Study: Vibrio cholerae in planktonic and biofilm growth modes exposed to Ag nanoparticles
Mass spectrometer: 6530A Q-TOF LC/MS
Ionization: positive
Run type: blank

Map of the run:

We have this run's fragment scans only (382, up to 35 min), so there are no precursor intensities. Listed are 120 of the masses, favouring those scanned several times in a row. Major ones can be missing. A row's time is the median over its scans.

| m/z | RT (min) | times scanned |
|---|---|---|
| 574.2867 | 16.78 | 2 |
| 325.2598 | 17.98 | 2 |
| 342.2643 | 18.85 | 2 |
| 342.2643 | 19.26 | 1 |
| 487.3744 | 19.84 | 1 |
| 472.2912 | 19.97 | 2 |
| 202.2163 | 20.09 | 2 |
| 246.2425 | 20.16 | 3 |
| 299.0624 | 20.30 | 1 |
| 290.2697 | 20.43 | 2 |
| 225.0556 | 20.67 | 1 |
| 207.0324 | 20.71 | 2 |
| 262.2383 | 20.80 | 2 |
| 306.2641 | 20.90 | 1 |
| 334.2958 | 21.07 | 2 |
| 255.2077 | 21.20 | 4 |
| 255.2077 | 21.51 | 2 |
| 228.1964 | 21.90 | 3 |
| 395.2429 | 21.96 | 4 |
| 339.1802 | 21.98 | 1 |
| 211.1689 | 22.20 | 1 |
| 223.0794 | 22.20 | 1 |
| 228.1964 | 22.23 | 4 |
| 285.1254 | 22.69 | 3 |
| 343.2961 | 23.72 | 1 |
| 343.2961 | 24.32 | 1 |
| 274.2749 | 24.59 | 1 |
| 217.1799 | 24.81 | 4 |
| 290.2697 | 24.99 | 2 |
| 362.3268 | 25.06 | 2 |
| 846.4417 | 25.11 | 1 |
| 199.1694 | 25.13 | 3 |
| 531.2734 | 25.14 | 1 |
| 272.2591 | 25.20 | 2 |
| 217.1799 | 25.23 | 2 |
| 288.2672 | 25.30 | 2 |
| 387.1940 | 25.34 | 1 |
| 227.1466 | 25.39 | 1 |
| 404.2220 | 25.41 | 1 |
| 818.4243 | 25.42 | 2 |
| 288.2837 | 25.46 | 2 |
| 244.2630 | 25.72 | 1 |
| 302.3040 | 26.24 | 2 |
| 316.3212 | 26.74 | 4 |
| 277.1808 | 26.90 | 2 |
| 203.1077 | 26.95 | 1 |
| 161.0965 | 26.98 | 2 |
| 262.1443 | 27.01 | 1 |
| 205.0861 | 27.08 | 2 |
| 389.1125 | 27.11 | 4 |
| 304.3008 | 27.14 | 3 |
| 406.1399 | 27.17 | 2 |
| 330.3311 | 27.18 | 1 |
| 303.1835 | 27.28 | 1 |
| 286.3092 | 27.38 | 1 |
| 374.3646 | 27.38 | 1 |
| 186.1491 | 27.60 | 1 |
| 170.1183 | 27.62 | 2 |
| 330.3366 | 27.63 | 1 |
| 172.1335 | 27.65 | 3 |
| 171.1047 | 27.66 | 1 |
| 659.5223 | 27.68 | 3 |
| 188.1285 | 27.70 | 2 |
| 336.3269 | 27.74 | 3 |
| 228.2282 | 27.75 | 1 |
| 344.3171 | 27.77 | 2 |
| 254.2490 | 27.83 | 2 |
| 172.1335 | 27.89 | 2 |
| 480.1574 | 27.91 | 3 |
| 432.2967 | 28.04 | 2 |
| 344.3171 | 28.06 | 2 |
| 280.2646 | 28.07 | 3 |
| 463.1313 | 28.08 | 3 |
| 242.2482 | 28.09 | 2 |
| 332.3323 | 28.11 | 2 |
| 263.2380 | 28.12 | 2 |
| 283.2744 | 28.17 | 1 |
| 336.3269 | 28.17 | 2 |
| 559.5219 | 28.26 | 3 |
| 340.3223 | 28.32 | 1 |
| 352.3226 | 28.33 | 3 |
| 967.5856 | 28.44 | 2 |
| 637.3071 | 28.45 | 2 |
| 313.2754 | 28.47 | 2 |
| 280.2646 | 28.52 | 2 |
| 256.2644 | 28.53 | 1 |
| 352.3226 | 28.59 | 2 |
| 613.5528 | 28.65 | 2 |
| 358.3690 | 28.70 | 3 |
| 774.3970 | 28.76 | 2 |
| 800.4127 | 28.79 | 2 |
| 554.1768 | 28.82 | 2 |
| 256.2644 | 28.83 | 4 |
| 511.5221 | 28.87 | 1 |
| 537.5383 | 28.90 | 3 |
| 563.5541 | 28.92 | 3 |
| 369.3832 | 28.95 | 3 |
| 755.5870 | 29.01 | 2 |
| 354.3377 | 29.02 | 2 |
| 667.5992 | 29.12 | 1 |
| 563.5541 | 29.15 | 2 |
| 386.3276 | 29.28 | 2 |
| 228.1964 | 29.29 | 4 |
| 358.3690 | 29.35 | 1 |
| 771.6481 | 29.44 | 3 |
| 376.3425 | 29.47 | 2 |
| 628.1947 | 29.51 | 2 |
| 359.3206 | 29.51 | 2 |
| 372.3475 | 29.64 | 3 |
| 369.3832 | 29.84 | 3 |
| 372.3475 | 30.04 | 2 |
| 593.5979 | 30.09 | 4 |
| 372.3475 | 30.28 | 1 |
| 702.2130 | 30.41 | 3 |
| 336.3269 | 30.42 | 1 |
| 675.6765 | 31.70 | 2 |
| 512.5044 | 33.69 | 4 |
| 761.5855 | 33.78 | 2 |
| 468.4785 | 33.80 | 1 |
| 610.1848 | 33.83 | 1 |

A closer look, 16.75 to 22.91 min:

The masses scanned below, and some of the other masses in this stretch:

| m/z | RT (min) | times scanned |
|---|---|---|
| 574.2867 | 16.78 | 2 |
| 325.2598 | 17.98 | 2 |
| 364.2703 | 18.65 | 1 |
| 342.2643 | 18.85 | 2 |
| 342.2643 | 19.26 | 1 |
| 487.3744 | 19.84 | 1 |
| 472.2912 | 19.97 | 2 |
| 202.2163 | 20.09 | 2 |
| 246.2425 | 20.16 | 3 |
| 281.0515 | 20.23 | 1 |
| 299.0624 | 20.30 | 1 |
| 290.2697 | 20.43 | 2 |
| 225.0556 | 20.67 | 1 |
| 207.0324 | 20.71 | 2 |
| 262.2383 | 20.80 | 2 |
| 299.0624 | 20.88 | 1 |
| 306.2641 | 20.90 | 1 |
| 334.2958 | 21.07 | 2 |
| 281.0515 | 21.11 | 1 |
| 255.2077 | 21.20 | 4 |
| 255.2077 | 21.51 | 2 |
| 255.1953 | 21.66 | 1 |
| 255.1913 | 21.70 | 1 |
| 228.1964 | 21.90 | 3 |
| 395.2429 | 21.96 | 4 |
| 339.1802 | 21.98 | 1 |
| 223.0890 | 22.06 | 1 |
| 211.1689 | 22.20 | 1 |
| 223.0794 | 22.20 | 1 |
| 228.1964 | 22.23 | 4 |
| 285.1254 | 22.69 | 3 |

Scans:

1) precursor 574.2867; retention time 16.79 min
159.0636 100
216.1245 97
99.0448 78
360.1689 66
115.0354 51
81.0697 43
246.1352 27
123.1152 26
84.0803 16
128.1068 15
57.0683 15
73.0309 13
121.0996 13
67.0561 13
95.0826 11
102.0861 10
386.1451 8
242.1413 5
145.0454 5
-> Best ion formula, uncertain: C27H44NO12+. This scan alone may not settle the call.

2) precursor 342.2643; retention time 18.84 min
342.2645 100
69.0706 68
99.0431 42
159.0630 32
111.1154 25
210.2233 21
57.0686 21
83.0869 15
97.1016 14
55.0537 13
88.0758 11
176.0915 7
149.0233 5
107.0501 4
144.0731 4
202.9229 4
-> Ion formula C19H36NO4+; adduct and structure open.
Peaks: 55.0537 C4H7+ | 57.0686 C4H9+ | 69.0706 C5H9+ | 88.0758 C4H10NO+ | 97.1016 C7H13+ | 99.0431 C5H7O2+ | 107.0501 C7H7O+ | 111.1154 C8H15+ | 176.0915 C7H14NO4+ | 342.2645 C19H36NO4+ (precursor)

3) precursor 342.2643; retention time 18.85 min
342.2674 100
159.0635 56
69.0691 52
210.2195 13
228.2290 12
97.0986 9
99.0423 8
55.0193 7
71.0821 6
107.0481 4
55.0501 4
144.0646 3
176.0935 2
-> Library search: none. No formula scored well. Precursor loses C5H8O4 to 210.2195. Low-mass fragments fit 69.0691 C5H9+.

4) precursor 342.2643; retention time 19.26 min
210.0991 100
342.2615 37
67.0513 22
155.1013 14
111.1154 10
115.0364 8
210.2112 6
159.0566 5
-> Best ion formula, uncertain: C19H36NO4+. This scan alone may not settle the call. Some main peaks are unassigned, so the spectrum may be mixed.

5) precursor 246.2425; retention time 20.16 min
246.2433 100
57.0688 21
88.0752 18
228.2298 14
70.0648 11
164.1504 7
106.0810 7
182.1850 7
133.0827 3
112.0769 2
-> Best ion formula, uncertain: C14H32NO2+. The call may need more than this one scan.
Peaks: 57.0688 C4H9+ | 246.2433 C14H32NO2+ (precursor)

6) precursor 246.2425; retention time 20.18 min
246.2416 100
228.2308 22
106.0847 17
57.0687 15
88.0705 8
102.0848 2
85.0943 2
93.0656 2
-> Best ion formula, uncertain: C14H32NO2+. The call may need more than this one scan.
Peaks: 57.0687 C4H9+ | 228.2308 C14H30NO+ | 246.2416 C14H32NO2+ (precursor)

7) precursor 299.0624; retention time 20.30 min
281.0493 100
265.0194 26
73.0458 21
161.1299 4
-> Reads as siloxane background ion.

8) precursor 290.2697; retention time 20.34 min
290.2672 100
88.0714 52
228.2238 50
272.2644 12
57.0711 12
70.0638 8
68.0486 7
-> Best ion formula, uncertain: C16H36NO3+. The call may need more than this one scan. Some main peaks are unassigned, so the spectrum may be mixed.

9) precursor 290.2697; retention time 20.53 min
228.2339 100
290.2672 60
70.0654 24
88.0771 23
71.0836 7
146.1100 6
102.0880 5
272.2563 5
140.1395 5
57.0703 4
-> Best ion formula, uncertain: C16H36NO3+. The call may need more than this one scan.

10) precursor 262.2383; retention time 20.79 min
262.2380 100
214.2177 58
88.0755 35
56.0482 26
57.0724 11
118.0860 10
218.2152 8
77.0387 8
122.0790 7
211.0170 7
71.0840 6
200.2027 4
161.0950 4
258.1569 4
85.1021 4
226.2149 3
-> Ion formula C14H32NO3+; adduct and structure open. This scan alone may not settle the call.

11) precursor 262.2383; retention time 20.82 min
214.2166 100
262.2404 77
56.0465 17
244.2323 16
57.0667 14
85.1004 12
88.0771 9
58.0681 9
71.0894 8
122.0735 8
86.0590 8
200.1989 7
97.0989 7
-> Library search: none. Tentative formulas, best first: C14H32NO3+, score 0.34. Low-mass fragments fit 85.1004 C6H13+.

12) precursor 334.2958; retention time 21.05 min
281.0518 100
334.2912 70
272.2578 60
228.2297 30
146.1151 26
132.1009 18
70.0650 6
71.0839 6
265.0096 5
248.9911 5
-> Reads as siloxane background ion.

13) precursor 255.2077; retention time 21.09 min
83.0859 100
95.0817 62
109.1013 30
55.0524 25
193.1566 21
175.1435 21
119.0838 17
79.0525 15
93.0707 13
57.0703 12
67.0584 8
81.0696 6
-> Best ion formula, uncertain: C14H27N2O2+.
Peaks: 57.0703 C4H9+ | 81.0696 C6H9+ | 83.0859 C6H11+ | 93.0707 C7H9+ | 109.1013 C8H13+ | 175.1435 C8H19N2O2+

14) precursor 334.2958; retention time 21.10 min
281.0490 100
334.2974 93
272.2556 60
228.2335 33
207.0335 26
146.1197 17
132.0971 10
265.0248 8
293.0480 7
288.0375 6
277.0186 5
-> Reads as siloxane background ion.

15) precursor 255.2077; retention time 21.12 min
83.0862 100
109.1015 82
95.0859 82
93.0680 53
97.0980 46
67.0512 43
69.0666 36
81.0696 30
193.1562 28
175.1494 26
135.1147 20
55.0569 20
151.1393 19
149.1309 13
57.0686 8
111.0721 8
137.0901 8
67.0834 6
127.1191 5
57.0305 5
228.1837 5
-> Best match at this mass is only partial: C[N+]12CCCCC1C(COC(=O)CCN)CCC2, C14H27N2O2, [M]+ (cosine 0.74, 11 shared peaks). Tentative formulas, best first: C14H27N2O2+, score 0.22. Low-mass fragments fit 109.1015 C8H13+, 95.0859 C7H11+, 83.0862 C6H11+, 81.0696 C6H9+, 57.0686 C4H9+.

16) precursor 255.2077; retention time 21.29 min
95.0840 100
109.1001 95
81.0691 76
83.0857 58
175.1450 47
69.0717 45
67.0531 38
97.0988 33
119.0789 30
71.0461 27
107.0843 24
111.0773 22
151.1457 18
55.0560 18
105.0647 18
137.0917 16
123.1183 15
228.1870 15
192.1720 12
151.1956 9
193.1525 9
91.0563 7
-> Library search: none. No formula scored well. Low-mass fragments fit 83.0857 C6H11+.

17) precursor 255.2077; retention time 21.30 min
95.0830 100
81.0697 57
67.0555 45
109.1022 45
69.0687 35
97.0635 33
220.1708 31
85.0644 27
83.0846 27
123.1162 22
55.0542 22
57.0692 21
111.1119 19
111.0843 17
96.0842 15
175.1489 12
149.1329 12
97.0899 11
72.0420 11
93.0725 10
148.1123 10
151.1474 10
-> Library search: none. No formula scored well. Precursor loses H2O + NH3 to 220.1708. Low-mass fragments fit 151.1474 C11H19+, 149.1329 C11H17+, 123.1162 C9H15+, 83.0846 C6H11+, 81.0697 C6H9+, 69.0687 C5H9+, 57.0692 C4H9+, 55.0542 C4H7+.

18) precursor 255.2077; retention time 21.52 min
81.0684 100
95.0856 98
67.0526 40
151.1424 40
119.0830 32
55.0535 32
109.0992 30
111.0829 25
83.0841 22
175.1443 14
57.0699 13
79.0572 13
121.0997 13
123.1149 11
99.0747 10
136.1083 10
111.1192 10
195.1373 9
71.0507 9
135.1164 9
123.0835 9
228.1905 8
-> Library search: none. No formula scored well. Low-mass fragments fit 135.1164 C10H15+, 95.0856 C7H11+, 83.0841 C6H11+, 57.0699 C4H9+, 55.0535 C4H7+.

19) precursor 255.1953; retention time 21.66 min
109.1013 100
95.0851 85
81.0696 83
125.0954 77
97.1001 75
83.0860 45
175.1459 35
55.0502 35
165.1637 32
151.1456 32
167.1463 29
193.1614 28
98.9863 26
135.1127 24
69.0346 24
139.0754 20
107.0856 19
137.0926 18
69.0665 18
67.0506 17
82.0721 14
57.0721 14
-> Ion formula C15H27O3+; adduct and structure open.
Peaks: 81.0696 C6H9+ | 83.0860 C6H11+ | 95.0851 C7H11+ | 97.1001 C7H13+ | 107.0856 C8H11+ | 109.1013 C8H13+ | 125.0954 C8H13O+ | 139.0754 C8H11O2+ | 165.1637 C12H21+

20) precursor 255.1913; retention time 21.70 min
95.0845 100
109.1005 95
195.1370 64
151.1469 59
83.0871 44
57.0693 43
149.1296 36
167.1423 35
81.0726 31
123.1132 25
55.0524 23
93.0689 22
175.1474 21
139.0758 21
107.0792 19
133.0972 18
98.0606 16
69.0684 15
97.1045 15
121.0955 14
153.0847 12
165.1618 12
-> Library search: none. No formula scored well. Low-mass fragments fit 57.0693 C4H9+.

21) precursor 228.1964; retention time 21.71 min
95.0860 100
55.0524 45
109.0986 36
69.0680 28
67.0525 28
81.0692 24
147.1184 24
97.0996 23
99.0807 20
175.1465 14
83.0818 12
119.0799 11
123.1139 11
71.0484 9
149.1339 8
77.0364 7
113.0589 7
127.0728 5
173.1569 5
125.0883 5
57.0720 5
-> Ion formula C13H26NO2+; adduct and structure open. This scan alone may not settle the call. Some main peaks are unassigned, so the spectrum may be mixed.

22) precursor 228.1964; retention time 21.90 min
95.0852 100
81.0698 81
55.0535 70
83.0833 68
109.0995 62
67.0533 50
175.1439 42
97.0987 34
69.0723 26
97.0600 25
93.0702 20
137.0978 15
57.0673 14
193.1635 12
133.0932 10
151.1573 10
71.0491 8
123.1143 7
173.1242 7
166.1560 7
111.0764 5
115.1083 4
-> Ion formula C13H26NO2+; adduct and structure open. Class: Fatty Acyls. This scan alone may not settle the call.
Peaks: 55.0535 C4H7+ | 67.0533 C5H7+ | 71.0491 C4H7O+ | 81.0698 C6H9+ | 93.0702 C7H9+ | 95.0852 C7H11+

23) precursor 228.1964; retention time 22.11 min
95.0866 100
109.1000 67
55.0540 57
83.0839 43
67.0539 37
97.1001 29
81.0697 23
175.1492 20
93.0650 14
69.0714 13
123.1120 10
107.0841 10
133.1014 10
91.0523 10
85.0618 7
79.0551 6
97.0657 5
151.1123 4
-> Ion formula C13H26NO2+; adduct and structure open.
Peaks: 55.0540 C4H7+ | 67.0539 C5H7+ | 79.0551 C6H7+ | 81.0697 C6H9+ | 97.0657 C6H9O+ | 97.1001 C7H13+ | 107.0841 C8H11+ | 109.1000 C8H13+ | 133.1014 C10H13+ | 151.1123 C10H15O+

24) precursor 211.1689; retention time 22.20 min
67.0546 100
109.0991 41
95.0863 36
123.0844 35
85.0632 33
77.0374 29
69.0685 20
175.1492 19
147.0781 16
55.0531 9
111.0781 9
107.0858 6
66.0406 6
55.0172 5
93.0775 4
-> C13H23O2+; most likely C13H22O2 as [M+H]+. No structure assigned.
Chance of each structure for C13H22O2 [M+H]+: 1,5-Dimethyl-1-vinylhex-4-enyl propionate, C=CC(C)(CCC=C(C)C)OC(=O)CC, p=30% | UNII-QD67606M0E, CC1(C)CCCC2(C)CCOC(=O)CC12, p=7% | something else, p=63%
Peaks: 55.0172 C3H3O+ | 55.0531 C4H7+ | 67.0546 C5H7+ | 69.0685 C5H9+ | 77.0374 C6H5+ | 95.0863 C7H11+ | 107.0858 C8H11+

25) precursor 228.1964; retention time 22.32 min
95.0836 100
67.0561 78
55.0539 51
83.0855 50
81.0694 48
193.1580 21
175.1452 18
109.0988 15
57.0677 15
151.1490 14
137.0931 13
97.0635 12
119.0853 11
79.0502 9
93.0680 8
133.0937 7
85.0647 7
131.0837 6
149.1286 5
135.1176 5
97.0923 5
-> Comes out with scan 24, and together they fit one molecule, C13H22O2, as [M+H]+ there and [M+NH4]+ here. So this ion is probably C13H26NO2+.

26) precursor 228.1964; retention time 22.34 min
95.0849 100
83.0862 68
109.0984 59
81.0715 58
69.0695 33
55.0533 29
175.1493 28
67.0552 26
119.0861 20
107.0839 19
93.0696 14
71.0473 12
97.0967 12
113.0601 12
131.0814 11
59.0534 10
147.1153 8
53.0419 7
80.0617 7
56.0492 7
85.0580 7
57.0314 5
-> Comes out with scan 24, and the two masses fit one molecule, C13H22O2, as [M+H]+ there and [M+NH4]+ here. So this ion is probably C13H26NO2+.
Peaks: 55.0533 C4H7+ | 56.0492 C3H6N+ | 67.0552 C5H7+ | 69.0695 C5H9+ | 83.0862 C6H11+ | 93.0696 C7H9+ | 95.0849 C7H11+ | 113.0601 C6H9O2+ | 119.0861 C9H11+ | 147.1153 C11H15+

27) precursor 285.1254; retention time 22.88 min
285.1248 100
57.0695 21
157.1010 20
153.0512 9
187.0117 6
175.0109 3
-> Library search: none. No formula scored well. Low-mass fragments fit 157.1010 C12H13+, 57.0695 C4H9+.

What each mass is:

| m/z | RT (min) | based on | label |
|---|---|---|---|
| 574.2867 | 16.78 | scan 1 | tentatively C27H44NO12+ |
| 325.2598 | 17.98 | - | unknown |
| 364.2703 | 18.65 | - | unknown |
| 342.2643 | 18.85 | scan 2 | C19H36NO4+ |
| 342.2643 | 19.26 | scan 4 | tentatively C19H36NO4+ (the spectrum may be mixed) |
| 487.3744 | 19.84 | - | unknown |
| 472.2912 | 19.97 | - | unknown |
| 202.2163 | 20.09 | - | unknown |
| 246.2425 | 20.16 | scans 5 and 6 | tentatively C14H32NO2+ |
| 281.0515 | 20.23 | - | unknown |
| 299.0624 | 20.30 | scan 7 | probably a siloxane background ion |
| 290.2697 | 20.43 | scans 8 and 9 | tentatively C16H36NO3+ (the spectrum may be mixed) |
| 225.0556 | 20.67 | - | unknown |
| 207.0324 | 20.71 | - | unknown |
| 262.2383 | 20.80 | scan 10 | probably C14H32NO3+ |
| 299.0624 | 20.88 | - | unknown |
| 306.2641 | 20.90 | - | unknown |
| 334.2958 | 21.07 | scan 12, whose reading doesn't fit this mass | unknown |
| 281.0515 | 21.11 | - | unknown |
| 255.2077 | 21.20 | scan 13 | tentatively C14H27N2O2+ |
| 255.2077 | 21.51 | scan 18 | unknown |
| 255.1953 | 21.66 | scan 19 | C15H27O3+ |
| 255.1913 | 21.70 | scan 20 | unknown |
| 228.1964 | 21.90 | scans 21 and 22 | probably C13H26NO2+ (the spectrum may be mixed) |
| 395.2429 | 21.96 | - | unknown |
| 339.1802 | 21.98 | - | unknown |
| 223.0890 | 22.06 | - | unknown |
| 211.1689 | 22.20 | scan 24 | probably C13H22O2 [M+H]+ |
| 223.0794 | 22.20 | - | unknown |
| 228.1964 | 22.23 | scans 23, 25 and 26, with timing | probably [M+NH4]+ of the molecule that gives 211.1689 (C13H22O2) |
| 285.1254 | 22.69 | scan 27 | unknown |

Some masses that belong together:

- At 22.20 min, 2 masses probably come from one molecule, C13H22O2: 211.1689 [M+H]+ and 228.1964 [M+NH4]+.